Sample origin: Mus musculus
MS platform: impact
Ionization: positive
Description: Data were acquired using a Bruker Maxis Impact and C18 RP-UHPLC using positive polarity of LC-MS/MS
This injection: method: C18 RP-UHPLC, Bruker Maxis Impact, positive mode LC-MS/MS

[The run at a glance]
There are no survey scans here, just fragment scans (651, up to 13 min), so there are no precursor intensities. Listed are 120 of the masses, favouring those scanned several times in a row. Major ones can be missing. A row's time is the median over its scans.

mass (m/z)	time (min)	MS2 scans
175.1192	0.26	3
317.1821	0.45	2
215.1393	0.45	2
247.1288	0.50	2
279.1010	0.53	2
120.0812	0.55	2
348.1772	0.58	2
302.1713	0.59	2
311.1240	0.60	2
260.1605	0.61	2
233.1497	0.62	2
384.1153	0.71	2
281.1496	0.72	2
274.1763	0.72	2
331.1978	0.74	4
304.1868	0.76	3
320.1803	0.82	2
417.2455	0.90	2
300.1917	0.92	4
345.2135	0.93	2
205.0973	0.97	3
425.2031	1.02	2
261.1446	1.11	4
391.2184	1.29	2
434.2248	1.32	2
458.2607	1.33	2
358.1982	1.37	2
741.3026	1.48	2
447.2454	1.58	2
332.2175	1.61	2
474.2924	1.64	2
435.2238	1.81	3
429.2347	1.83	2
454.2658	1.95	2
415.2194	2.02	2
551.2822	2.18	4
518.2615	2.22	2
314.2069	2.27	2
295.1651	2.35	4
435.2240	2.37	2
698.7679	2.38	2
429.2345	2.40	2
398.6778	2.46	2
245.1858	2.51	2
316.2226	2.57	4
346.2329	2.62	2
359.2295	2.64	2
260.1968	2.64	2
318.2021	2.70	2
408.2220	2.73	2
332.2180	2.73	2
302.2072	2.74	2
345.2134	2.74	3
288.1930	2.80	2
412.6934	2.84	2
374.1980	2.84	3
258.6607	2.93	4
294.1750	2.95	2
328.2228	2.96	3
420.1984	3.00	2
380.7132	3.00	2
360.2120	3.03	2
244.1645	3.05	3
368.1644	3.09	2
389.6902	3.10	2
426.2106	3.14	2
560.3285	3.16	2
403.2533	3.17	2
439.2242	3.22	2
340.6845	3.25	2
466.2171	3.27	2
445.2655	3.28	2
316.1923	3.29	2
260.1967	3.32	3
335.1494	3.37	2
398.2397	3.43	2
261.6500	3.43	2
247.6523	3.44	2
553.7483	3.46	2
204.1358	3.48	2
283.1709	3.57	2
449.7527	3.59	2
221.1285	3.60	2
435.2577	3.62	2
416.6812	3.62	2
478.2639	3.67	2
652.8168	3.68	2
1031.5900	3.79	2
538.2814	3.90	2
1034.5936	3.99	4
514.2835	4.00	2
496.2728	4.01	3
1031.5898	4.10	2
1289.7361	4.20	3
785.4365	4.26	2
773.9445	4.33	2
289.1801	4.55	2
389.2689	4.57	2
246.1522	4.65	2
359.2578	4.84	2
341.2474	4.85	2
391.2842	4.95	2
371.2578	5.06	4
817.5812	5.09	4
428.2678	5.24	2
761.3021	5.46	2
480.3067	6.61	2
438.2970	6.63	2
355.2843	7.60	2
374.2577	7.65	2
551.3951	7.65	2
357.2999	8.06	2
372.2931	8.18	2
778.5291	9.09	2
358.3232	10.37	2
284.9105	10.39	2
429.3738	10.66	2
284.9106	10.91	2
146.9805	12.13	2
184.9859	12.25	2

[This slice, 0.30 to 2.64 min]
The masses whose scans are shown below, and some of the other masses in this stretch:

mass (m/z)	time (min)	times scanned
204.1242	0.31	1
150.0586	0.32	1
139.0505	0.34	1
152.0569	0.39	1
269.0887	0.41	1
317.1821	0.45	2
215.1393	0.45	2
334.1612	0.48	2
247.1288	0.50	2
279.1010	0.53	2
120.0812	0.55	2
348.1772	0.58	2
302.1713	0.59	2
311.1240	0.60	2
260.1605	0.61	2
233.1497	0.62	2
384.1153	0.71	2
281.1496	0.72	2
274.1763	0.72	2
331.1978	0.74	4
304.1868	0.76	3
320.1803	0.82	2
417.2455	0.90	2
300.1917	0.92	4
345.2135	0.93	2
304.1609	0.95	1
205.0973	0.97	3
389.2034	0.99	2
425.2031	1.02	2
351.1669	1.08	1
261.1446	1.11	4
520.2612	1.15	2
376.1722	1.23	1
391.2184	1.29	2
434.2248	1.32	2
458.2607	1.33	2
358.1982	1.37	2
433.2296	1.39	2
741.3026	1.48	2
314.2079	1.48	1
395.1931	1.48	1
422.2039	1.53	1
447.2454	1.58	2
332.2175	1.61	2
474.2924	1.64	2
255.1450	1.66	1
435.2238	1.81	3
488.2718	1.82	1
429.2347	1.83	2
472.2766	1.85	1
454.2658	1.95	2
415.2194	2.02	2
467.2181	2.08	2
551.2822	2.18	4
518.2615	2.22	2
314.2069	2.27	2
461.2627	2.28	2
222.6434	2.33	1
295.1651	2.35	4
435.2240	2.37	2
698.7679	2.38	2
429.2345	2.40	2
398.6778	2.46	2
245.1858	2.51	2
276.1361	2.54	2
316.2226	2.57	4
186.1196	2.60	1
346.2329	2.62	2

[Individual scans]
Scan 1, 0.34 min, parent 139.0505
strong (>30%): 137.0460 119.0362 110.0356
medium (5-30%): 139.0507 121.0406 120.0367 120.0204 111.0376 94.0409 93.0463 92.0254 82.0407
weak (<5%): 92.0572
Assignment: Likely Urocanic acid, O=C(O)C=Cc1cnc[nH]1 (C6H6N2O2, [M+H]+). Some main peaks are unassigned, so the spectrum may be mixed.

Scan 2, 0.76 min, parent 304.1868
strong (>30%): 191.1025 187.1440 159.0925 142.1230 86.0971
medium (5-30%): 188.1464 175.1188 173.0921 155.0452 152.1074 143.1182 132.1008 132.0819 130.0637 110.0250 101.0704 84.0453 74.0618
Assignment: Likely formula C13H25N3O5 ([M+H]+, ion C13H26N3O5+).
Annotated peaks:
  191.1025: C7H15N2O4+
  187.1440: C9H19N2O2+
  173.0921: C7H13N2O3+
  159.0925: C10H11N2+
  155.0452: C6H7N2O3+
  152.1074: C9H14NO+
  143.1182: C7H15N2O+
  142.1230: C8H16NO+
  101.0704: C4H9N2O+
  86.0971: C5H12N+
  84.0453: C4H6NO+

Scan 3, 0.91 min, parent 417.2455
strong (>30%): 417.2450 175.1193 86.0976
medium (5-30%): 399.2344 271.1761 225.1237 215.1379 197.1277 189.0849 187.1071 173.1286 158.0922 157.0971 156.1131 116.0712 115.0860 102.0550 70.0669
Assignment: Likely formula C17H32N6O6 ([M+H]+, ion C17H33N6O6+).
Annotated peaks:
  417.2450: precursor
  399.2344: C17H31N6O5+ (loss of H2O)
  271.1761: C12H23N4O3+
  225.1237: C11H17N2O3+
  197.1277: C10H17N2O2+
  187.1071: C8H15N2O3+
  175.1193: C6H15N4O2+
  173.1286: C8H17N2O2+
  158.0922: C6H12N3O2+
  157.0971: C7H13N2O2+
  156.1131: C7H14N3O+
  116.0712: C5H10NO2+
  115.0860: C5H11N2O+
  102.0550: C4H8NO2+

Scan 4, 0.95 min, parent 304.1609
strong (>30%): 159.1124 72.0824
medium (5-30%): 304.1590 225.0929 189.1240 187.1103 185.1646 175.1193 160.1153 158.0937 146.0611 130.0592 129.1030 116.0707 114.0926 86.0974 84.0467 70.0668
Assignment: Mass differences fit C5H7NO3 to 175.1193. Formula: undetermined. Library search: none.

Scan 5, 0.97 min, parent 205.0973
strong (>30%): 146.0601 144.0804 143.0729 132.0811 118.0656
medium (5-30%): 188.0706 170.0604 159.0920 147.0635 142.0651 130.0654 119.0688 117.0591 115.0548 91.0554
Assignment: Neutral formula C11H12N2O2 ([M+H]+); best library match Tryptophan, SMILES NC(Cc1c[nH]c2ccccc12)C(=O)O.
Annotated peaks:
  188.0706: C11H10NO2+ (loss of NH3)
  170.0604: C11H8NO+ (loss of H2O + NH3)
  159.0920: C10H11N2+ tryptophan immonium
  146.0601: C9H8NO+ (loss of C2H5NO)
  144.0804: C10H10N+ (loss of CH3NO2)
  143.0729: C10H9N+•
  142.0651: C10H8N+ (loss of CH5NO2)
  132.0811: C9H10N+ (piece *Cc1c[nH]c2ccccc12)
  130.0654: C9H8N+ indolylmethyl (quinolinium)
  118.0656: C8H8N+ (piece *c1c[nH]c2ccccc12)
  115.0548: C9H7+ (loss of C2H6N2O2)

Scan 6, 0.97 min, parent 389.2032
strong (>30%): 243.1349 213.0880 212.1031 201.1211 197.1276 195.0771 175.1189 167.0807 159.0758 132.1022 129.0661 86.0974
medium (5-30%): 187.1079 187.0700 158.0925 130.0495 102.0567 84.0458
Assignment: Likely formula C16H28N4O7 ([M+H]+, ion C16H29N4O7+).
Annotated peaks:
  243.1349: C11H19N2O4+
  213.0880: C9H13N2O4+
  212.1031: C9H14N3O3+
  197.1276: C10H17N2O2+
  195.0771: C9H11N2O3+
  187.1079: C8H15N2O3+
  175.1189: C6H15N4O2+
  167.0807: C8H11N2O2+
  159.0758: C6H11N2O3+
  158.0925: C6H12N3O2+
  132.1022: C6H14NO2+
  130.0495: C5H8NO3+
  129.0661: C5H9N2O2+
  86.0974: C5H12N+

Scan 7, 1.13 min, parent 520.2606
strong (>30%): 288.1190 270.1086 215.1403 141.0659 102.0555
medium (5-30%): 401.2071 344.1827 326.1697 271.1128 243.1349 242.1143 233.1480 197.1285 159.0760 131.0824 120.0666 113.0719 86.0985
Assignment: Likely formula C21H37N5O10 ([M+H]+, ion C21H38N5O10+).
Annotated peaks:
  344.1827: C15H26N3O6+
  288.1190: C11H18N3O6+
  270.1086: C11H16N3O5+
  243.1349: C11H19N2O4+
  242.1143: C10H16N3O4+
  197.1285: C10H17N2O2+
  159.0760: C6H11N2O3+
  141.0659: C6H9N2O2+
  131.0824: C5H11N2O2+
  113.0719: C5H9N2O+
  102.0555: C4H8NO2+

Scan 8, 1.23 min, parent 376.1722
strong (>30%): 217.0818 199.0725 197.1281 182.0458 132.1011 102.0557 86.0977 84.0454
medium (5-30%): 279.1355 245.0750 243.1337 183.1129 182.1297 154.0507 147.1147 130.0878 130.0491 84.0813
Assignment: Likely formula C15H25N3O8 ([M+H]+, ion C15H26N3O8+).
Annotated peaks:
  279.1355: C14H19N2O4+
  243.1337: C11H19N2O4+
  217.0818: C8H13N2O5+
  199.0725: C8H11N2O4+
  197.1281: C10H17N2O2+
  183.1129: C9H15N2O2+
  182.1297: C9H16N3O+
  182.0458: C8H8NO4+
  154.0507: C7H8NO3+
  132.1011: C6H14NO2+
  130.0491: C5H8NO3+
  102.0557: C4H8NO2+
  84.0813: C5H10N+
  84.0454: C4H6NO+

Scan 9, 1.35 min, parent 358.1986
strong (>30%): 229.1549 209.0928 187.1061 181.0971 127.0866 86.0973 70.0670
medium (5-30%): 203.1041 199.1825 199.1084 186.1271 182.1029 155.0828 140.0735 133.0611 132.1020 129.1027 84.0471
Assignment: Likely formula C16H27N3O6 ([M+H]+, ion C16H28N3O6+).
Annotated peaks:
  229.1549: C11H21N2O3+
  209.0928: C10H13N2O3+
  199.1084: C9H15N2O3+
  186.1271: C13H16N+
  181.0971: C9H13N2O2+
  133.0611: C4H9N2O3+
  132.1020: C6H14NO2+
  127.0866: C6H11N2O+
  86.0973: C5H12N+

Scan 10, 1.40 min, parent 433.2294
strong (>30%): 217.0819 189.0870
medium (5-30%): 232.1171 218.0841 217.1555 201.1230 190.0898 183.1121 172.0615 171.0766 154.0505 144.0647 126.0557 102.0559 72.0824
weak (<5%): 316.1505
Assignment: Likely formula C18H32N4O8 ([M+H]+, ion C18H33N4O8+).
Possible structures for C18H32N4O8 [M+H]+ (probability):
  CC(C)C(NC(=O)C(NC(=O)C(CCC(=O)O)NC(=O)C(N)CO)C(C)C)C(=O)O (in silico): 18%
  something else: 82%
Annotated peaks:
  316.1505: C13H22N3O6+
  217.1555: C10H21N2O3+
  217.0819: C8H13N2O5+
  201.1230: C9H17N2O3+
  189.0870: C7H13N2O4+
  183.1121: C9H15N2O2+
  172.0615: C7H10NO4+
  171.0766: C7H11N2O3+
  154.0505: C7H8NO3+
  126.0557: C6H8NO2+
  102.0559: C4H8NO2+

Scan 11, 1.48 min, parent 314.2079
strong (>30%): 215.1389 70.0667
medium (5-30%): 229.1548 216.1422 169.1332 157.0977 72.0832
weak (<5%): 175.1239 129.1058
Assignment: Likely formula C15H27N3O4 ([M+H]+, ion C15H28N3O4+).
Possible structures for C15H27N3O4 [M+H]+ (probability):
  Val-Pro-Val, CC(C)C(N)C(=O)N1CCCC1C(=O)NC(C(=O)O)C(C)C: 22%
  Pro-Val-Val, CC(C)C(NC(=O)C(NC(=O)C1CCCN1)C(C)C)C(=O)O: 6%
  something else: 72%
Annotated peaks:
  229.1548: C11H21N2O3+ (loss of C4H7NO)
  215.1389: C10H19N2O3+ (loss of C5H9NO)
  169.1332: C9H17N2O+
  157.0977: C7H13N2O2+

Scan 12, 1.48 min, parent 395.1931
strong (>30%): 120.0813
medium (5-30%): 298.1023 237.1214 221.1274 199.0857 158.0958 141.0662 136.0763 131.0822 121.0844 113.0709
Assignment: Likely formula C18H26N4O6 ([M+H]+, ion C18H27N4O6+). Class: Polypeptides.
Possible structures for C18H26N4O6 [M+H]+ (probability):
  CC(NC(=O)C(Cc1ccccc1)NC(=O)C(NC(=O)CN)C(C)O)C(=O)O (in silico): 20%
  something else: 80%
Annotated peaks:
  298.1023: C12H16N3O6+ (loss of C6H11N)
  158.0958: C11H12N+
  141.0662: C6H9N2O2+
  136.0763: C8H10NO+
  131.0822: C5H11N2O2+
  113.0709: C5H9N2O+

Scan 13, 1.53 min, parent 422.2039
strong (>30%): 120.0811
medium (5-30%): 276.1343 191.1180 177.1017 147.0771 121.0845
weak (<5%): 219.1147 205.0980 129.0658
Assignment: Likely formula C19H27N5O6 ([M+H]+, ion C19H28N5O6+).
Annotated peaks:
  276.1343: C14H18N3O3+
  205.0980: C11H13N2O2+
  191.1180: C11H15N2O+
  177.1017: C10H13N2O+
  147.0771: C5H11N2O3+
  129.0658: C5H9N2O2+

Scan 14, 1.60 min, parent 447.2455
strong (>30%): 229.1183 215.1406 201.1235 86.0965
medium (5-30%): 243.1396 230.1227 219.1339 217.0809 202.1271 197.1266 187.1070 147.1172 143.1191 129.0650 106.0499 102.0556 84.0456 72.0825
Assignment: Likely formula C19H34N4O8 ([M+H]+, ion C19H35N4O8+). Class: Polypeptides.
Possible structures for C19H34N4O8 [M+H]+ (probability):
  CC(C)CC(NC(=O)C(CCC(=O)O)NC(=O)C(N)C(C)C)C(=O)NC(CO)C(=O)O (in silico): 12%
  CCC(C)C(NC(=O)C(CCC(=O)O)NC(=O)C(N)C(C)C)C(=O)NC(CO)C(=O)O (in silico): 5%
  something else: 83%
Annotated peaks:
  229.1183: C10H17N2O4+
  219.1339: C9H19N2O4+
  201.1235: C9H17N2O3+
  187.1070: C8H15N2O3+
  147.1172: C11H15+
  129.0650: C5H9N2O2+
  106.0499: C3H8NO3+
  102.0556: C4H8NO2+
  86.0965: C5H12N+

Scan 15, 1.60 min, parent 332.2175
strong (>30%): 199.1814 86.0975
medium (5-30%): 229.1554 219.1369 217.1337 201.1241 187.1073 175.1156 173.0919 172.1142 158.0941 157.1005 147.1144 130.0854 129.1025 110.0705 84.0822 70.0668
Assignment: Best ion formula, uncertain: C15H30N3O5+. The call may need more than this one scan.
Annotated peaks:
  229.1554: C11H21N2O3+
  219.1369: C12H17N3O+•
  217.1337: C13H17N2O+
  201.1241: C9H17N2O3+
  199.1814: C11H23N2O+
  187.1073: C8H15N2O3+
  173.0919: C7H13N2O3+
  157.1005: C12H13+
  130.0854: C6H12NO2+
  110.0705: C5H8N3+
  86.0975: C5H12N+

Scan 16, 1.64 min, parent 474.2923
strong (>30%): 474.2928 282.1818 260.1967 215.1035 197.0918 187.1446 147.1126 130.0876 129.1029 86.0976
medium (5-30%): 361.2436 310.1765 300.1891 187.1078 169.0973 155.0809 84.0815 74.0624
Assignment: Likely formula C21H39N5O7 ([M+H]+, ion C21H40N5O7+).
Possible structures for C21H39N5O7 [M+H]+ (probability):
  CC(=O)NC(C)C(=O)NC(C(=O)NC(CC(C)C)C(=O)NC(CCCCN)C(=O)O)C(C)O (in silico): 13%
  something else: 87%
Annotated peaks:
  474.2928: precursor
  361.2436: C16H33N4O5+
  310.1765: C15H24N3O4+
  300.1891: C9H26N5O6+
  282.1818: C14H24N3O3+
  260.1967: C12H26N3O3+
  215.1035: C9H15N2O4+
  197.0918: C9H13N2O3+
  187.1446: C9H19N2O2+
  187.1078: C8H15N2O3+
  169.0973: C8H13N2O2+
  155.0809: C7H11N2O2+
  147.1126: C6H15N2O2+
  84.0815: C5H10N+

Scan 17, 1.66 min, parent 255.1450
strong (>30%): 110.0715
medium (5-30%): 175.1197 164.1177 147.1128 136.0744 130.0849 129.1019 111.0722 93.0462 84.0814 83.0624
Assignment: [M+H]+ of C11H18N4O3; probably histidyl-dl-valine, CC(C)C(NC(=O)C(N)Cc1cnc[nH]1)C(=O)O or a near isomer.
Possible structures for C11H18N4O3 [M+H]+ (probability):
  histidyl-dl-valine, CC(C)C(NC(=O)C(N)Cc1cnc[nH]1)C(=O)O: 26%
  valylhistidine, CC(C)C(N)C(=O)NC(Cc1cnc[nH]1)C(=O)O: 4%
  something else: 70%
Annotated peaks:
  175.1197: C6H15N4O2+ (loss of C5H4O)
  164.1177: C9H14N3+ (loss of C2H5NO3)
  147.1128: C6H15N2O2+
  136.0744: C6H8N4+•
  110.0715: C5H8N3+
  84.0814: C5H10N+

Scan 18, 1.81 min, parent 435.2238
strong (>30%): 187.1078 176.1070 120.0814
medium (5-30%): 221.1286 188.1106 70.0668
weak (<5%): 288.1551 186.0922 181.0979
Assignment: Likely formula C21H30N4O6 ([M+H]+, ion C21H31N4O6+). Class: Polypeptides.
Possible structures for C21H30N4O6 [M+H]+ (probability):
  CC(NC(=O)C1CCCN1C(=O)C(NC(=O)C(N)Cc1ccccc1)C(C)O)C(=O)O (in silico): 21%
  something else: 79%
Annotated peaks:
  288.1551: C12H22N3O5+
  221.1286: C12H17N2O2+
  187.1078: C8H15N2O3+
  186.0922: C12H12NO+
  181.0979: C9H13N2O2+
  176.1070: C11H14NO+

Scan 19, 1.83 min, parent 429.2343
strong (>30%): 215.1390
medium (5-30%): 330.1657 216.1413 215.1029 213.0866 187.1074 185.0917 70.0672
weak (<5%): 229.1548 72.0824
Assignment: Likely formula C19H32N4O7 ([M+H]+, ion C19H33N4O7+).
Possible structures for C19H32N4O7 [M+H]+ (probability):
  CC(C)C(N)C(=O)NC(CC(=O)O)C(=O)N1CCCC1C(=O)NC(C(=O)O)C(C)C (in silico): 16%
  something else: 84%
Annotated peaks:
  330.1657: C14H24N3O6+ (loss of C5H9NO)
  229.1548: C11H21N2O3+
  215.1390: C10H19N2O3+
  215.1029: C9H15N2O4+
  213.0866: C9H13N2O4+
  187.1074: C8H15N2O3+
  185.0917: C8H13N2O3+

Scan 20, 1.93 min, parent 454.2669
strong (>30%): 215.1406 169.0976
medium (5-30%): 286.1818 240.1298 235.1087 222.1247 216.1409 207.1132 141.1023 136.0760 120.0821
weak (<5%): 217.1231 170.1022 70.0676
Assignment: Composition C21H36N5O6+; not identified further.

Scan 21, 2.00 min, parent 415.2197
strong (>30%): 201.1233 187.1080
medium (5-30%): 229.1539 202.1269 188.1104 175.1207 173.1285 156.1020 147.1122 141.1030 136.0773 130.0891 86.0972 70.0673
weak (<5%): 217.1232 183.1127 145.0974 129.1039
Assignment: Likely formula C18H30N4O7 ([M+H]+, ion C18H31N4O7+).
Possible structures for C18H30N4O7 [M+H]+ (probability):
  CCC(C)C(NC(=O)C(N)CC(=O)O)C(=O)N1CCCC1C(=O)NC(C)C(=O)O (in silico): 8%
  CC(C)CC(NC(=O)C(N)CC(=O)O)C(=O)N1CCCC1C(=O)NC(C)C(=O)O (in silico): 4%
  something else: 88%
Annotated peaks:
  229.1539: C11H21N2O3+
  217.1232: C14H17O2+
  201.1233: C9H17N2O3+
  187.1080: C8H15N2O3+
  183.1127: C9H15N2O2+
  173.1285: C8H17N2O2+
  156.1020: C8H14NO2+
  147.1122: C6H15N2O2+
  145.0974: C6H13N2O2+
  141.1030: C7H13N2O+
  86.0972: C5H12N+

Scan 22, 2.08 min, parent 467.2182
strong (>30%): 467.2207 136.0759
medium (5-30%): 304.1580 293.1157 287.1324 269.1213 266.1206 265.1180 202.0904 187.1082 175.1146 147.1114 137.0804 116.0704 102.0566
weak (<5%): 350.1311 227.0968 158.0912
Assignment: Small ions: 136.0759 C8H10NO+, 116.0704 C5H10NO2+. Commonly read as 136.0759 (tyrosine immonium), though other structures fit. Formula: undetermined. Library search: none.

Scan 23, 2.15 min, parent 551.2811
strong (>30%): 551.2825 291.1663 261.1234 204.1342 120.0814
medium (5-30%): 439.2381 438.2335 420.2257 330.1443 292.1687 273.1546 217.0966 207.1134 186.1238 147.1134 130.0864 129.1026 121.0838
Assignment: Likely formula C25H38N6O8 ([M+H]+, ion C25H39N6O8+). Class: Polypeptides.
Possible structures for C25H38N6O8 [M+H]+ (probability):
  CC(=O)NC(C)C(=O)NC(Cc1ccccc1)C(=O)NC(CO)C(=O)NCC(=O)NC(CCCCN)C(=O)O (in silico): 23%
  something else: 77%
Annotated peaks:
  551.2825: precursor
  438.2335: C20H32N5O6+
  330.1443: C17H20N3O4+
  291.1663: C11H23N4O5+
  261.1234: C14H17N2O3+
  217.0966: C12H13N2O2+
  207.1134: C11H15N2O2+
  204.1342: C8H18N3O3+
  186.1238: C8H16N3O2+
  147.1134: C6H15N2O2+
  130.0864: C6H12NO2+

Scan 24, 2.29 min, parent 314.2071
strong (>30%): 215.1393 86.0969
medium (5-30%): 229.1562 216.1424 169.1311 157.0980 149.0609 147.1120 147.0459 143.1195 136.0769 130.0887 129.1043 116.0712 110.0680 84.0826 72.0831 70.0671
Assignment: Best ion formula, uncertain: C15H28N3O4+. This ion alone may not settle the call.
Annotated peaks:
  215.1393: C10H19N2O3+ (loss of C5H9NO)
  157.0980: C7H13N2O2+
  147.1120: C6H15N2O2+
  116.0712: C5H10NO2+
  86.0969: C5H12N+

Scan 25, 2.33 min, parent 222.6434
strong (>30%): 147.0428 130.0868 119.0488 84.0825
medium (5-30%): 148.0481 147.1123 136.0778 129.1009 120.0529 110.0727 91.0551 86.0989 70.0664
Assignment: Formula: undetermined. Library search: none.

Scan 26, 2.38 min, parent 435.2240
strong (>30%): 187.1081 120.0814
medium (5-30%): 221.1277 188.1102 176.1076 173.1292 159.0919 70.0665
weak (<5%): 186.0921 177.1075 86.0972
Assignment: Likely formula C21H30N4O6 ([M+H]+, ion C21H31N4O6+). Class: Polypeptides.
Possible structures for C21H30N4O6 [M+H]+ (probability):
  CC(NC(=O)C1CCCN1C(=O)C(NC(=O)C(N)Cc1ccccc1)C(C)O)C(=O)O (in silico): 21%
  something else: 79%
Annotated peaks:
  221.1277: C12H17N2O2+
  187.1081: C8H15N2O3+
  186.0921: C12H12NO+
  176.1076: C11H14NO+
  173.1292: C8H17N2O2+
  159.0919: C10H11N2+
  86.0972: C5H12N+

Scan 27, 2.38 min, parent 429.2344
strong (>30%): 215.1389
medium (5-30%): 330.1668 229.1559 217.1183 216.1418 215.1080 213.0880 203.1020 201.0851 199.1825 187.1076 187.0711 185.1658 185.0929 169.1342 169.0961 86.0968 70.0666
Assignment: Likely formula C19H32N4O7 ([M+H]+, ion C19H33N4O7+).
Possible structures for C19H32N4O7 [M+H]+ (probability):
  CC(C)C(N)C(=O)NC(CC(=O)O)C(=O)N1CCCC1C(=O)NC(C(=O)O)C(C)C (in silico): 16%
  something else: 84%
Annotated peaks:
  330.1668: C14H24N3O6+ (loss of C5H9NO)
  229.1559: C11H21N2O3+
  217.1183: C9H17N2O4+
  215.1389: C10H19N2O3+
  213.0880: C9H13N2O4+
  203.1020: C8H15N2O4+
  187.1076: C8H15N2O3+
  187.0711: C7H11N2O4+
  185.1658: C10H21N2O+
  185.0929: C8H13N2O3+
  169.1342: C9H17N2O+
  86.0968: C5H12N+

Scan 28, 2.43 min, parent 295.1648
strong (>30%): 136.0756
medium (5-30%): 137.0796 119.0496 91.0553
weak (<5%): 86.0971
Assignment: [M+H]+, C15H22N2O4, CC(C)CC(NC(=O)C(N)Cc1ccc(O)cc1)C(=O)O, H-Tyr-Leu-OH [level 2] Alternative with the same formula: H-Tyr-Ile-OH (CCC(C)C(NC(=O)C(N)Cc1ccc(O)cc1)C(=O)O).
Annotated peaks:
  136.0756: C8H10NO+
  119.0496: C8H7O+
  91.0553: C7H7+
  86.0971: C5H12N+

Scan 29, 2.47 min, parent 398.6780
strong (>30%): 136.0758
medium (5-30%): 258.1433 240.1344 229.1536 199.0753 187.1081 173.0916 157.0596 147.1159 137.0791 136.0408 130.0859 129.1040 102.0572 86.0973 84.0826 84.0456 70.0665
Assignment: Small ions: 173.0916 C7H13N2O3+, 136.0758 C8H10NO+. Commonly read as 136.0758 (tyrosine immonium), though other structures fit. Formula: undetermined. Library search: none.

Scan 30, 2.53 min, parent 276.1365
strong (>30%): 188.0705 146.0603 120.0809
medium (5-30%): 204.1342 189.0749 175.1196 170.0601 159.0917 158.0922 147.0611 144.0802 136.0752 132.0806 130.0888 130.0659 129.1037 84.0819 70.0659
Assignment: Small ions: 158.0922 C6H12N3O2+, 144.0802 C10H10N+, 132.0806 C9H10N+, 130.0659 C9H8N+. Formula: undetermined. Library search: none.

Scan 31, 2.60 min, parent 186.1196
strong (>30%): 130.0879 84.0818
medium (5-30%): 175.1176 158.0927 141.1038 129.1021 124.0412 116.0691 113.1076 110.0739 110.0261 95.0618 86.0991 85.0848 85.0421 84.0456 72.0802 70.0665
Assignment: Small ions: 113.1076 C6H13N2+, 72.0802 C4H10N+. Formula: undetermined. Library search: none.

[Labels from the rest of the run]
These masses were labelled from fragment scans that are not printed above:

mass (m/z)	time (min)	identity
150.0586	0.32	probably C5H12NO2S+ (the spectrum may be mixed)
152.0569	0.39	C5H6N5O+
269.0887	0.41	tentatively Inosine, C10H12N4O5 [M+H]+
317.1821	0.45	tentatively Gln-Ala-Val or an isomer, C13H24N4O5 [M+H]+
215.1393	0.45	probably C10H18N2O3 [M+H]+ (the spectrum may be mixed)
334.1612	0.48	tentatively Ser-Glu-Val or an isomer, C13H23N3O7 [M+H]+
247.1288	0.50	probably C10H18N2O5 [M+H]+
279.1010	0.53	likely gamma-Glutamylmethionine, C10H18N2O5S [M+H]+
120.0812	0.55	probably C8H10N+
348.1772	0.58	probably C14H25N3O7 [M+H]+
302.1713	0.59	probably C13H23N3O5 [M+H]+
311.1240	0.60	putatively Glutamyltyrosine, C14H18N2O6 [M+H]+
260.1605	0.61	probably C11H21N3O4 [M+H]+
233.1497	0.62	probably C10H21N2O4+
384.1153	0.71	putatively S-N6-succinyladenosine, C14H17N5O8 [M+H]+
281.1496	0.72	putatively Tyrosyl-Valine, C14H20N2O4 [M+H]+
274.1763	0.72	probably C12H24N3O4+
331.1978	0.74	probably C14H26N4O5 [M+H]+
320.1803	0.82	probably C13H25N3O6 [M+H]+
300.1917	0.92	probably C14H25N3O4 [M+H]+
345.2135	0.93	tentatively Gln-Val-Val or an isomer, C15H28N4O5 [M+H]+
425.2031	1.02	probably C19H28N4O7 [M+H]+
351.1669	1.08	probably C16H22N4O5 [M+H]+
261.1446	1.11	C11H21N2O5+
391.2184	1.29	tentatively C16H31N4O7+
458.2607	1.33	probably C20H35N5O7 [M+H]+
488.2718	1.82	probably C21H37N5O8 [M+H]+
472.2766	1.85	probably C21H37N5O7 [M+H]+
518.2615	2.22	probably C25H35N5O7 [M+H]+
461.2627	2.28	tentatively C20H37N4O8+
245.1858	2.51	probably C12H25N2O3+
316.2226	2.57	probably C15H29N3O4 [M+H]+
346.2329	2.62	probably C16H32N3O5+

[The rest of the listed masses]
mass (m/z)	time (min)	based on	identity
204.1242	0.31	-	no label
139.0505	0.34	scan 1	likely Urocanic acid, C6H6N2O2 [M+H]+ (the spectrum may be mixed)
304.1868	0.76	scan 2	probably C13H25N3O5 [M+H]+
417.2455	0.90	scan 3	probably C17H32N6O6 [M+H]+
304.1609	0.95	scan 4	no label
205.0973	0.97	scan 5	putatively Tryptophan, C11H12N2O2 [M+H]+
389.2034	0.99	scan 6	probably C16H28N4O7 [M+H]+
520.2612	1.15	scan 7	probably C21H37N5O10 [M+H]+
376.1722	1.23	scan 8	probably C15H25N3O8 [M+H]+
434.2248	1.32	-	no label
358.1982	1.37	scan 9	probably C16H27N3O6 [M+H]+
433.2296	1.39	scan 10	probably C18H32N4O8 [M+H]+
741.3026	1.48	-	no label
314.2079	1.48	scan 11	probably C15H27N3O4 [M+H]+
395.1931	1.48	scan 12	probably C18H26N4O6 [M+H]+
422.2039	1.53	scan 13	probably C19H27N5O6 [M+H]+
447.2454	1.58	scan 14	probably C19H34N4O8 [M+H]+
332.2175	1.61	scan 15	tentatively C15H30N3O5+
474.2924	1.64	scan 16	probably C21H39N5O7 [M+H]+
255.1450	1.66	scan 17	likely histidyl-dl-valine or an isomer, C11H18N4O3 [M+H]+
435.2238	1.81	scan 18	probably C21H30N4O6 [M+H]+
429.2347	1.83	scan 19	probably C19H32N4O7 [M+H]+
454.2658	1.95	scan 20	probably C21H36N5O6+
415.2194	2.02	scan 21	probably C18H30N4O7 [M+H]+
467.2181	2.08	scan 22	no label
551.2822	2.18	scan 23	probably C25H38N6O8 [M+H]+
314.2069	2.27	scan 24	tentatively C15H28N3O4+
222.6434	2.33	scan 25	no label
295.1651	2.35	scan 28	putatively H-Tyr-Leu-OH or an isomer, C15H22N2O4 [M+H]+
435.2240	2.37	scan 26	probably C21H30N4O6 [M+H]+
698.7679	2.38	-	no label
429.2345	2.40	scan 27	probably C19H32N4O7 [M+H]+
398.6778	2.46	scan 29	no label
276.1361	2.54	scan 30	no label
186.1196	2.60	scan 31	no label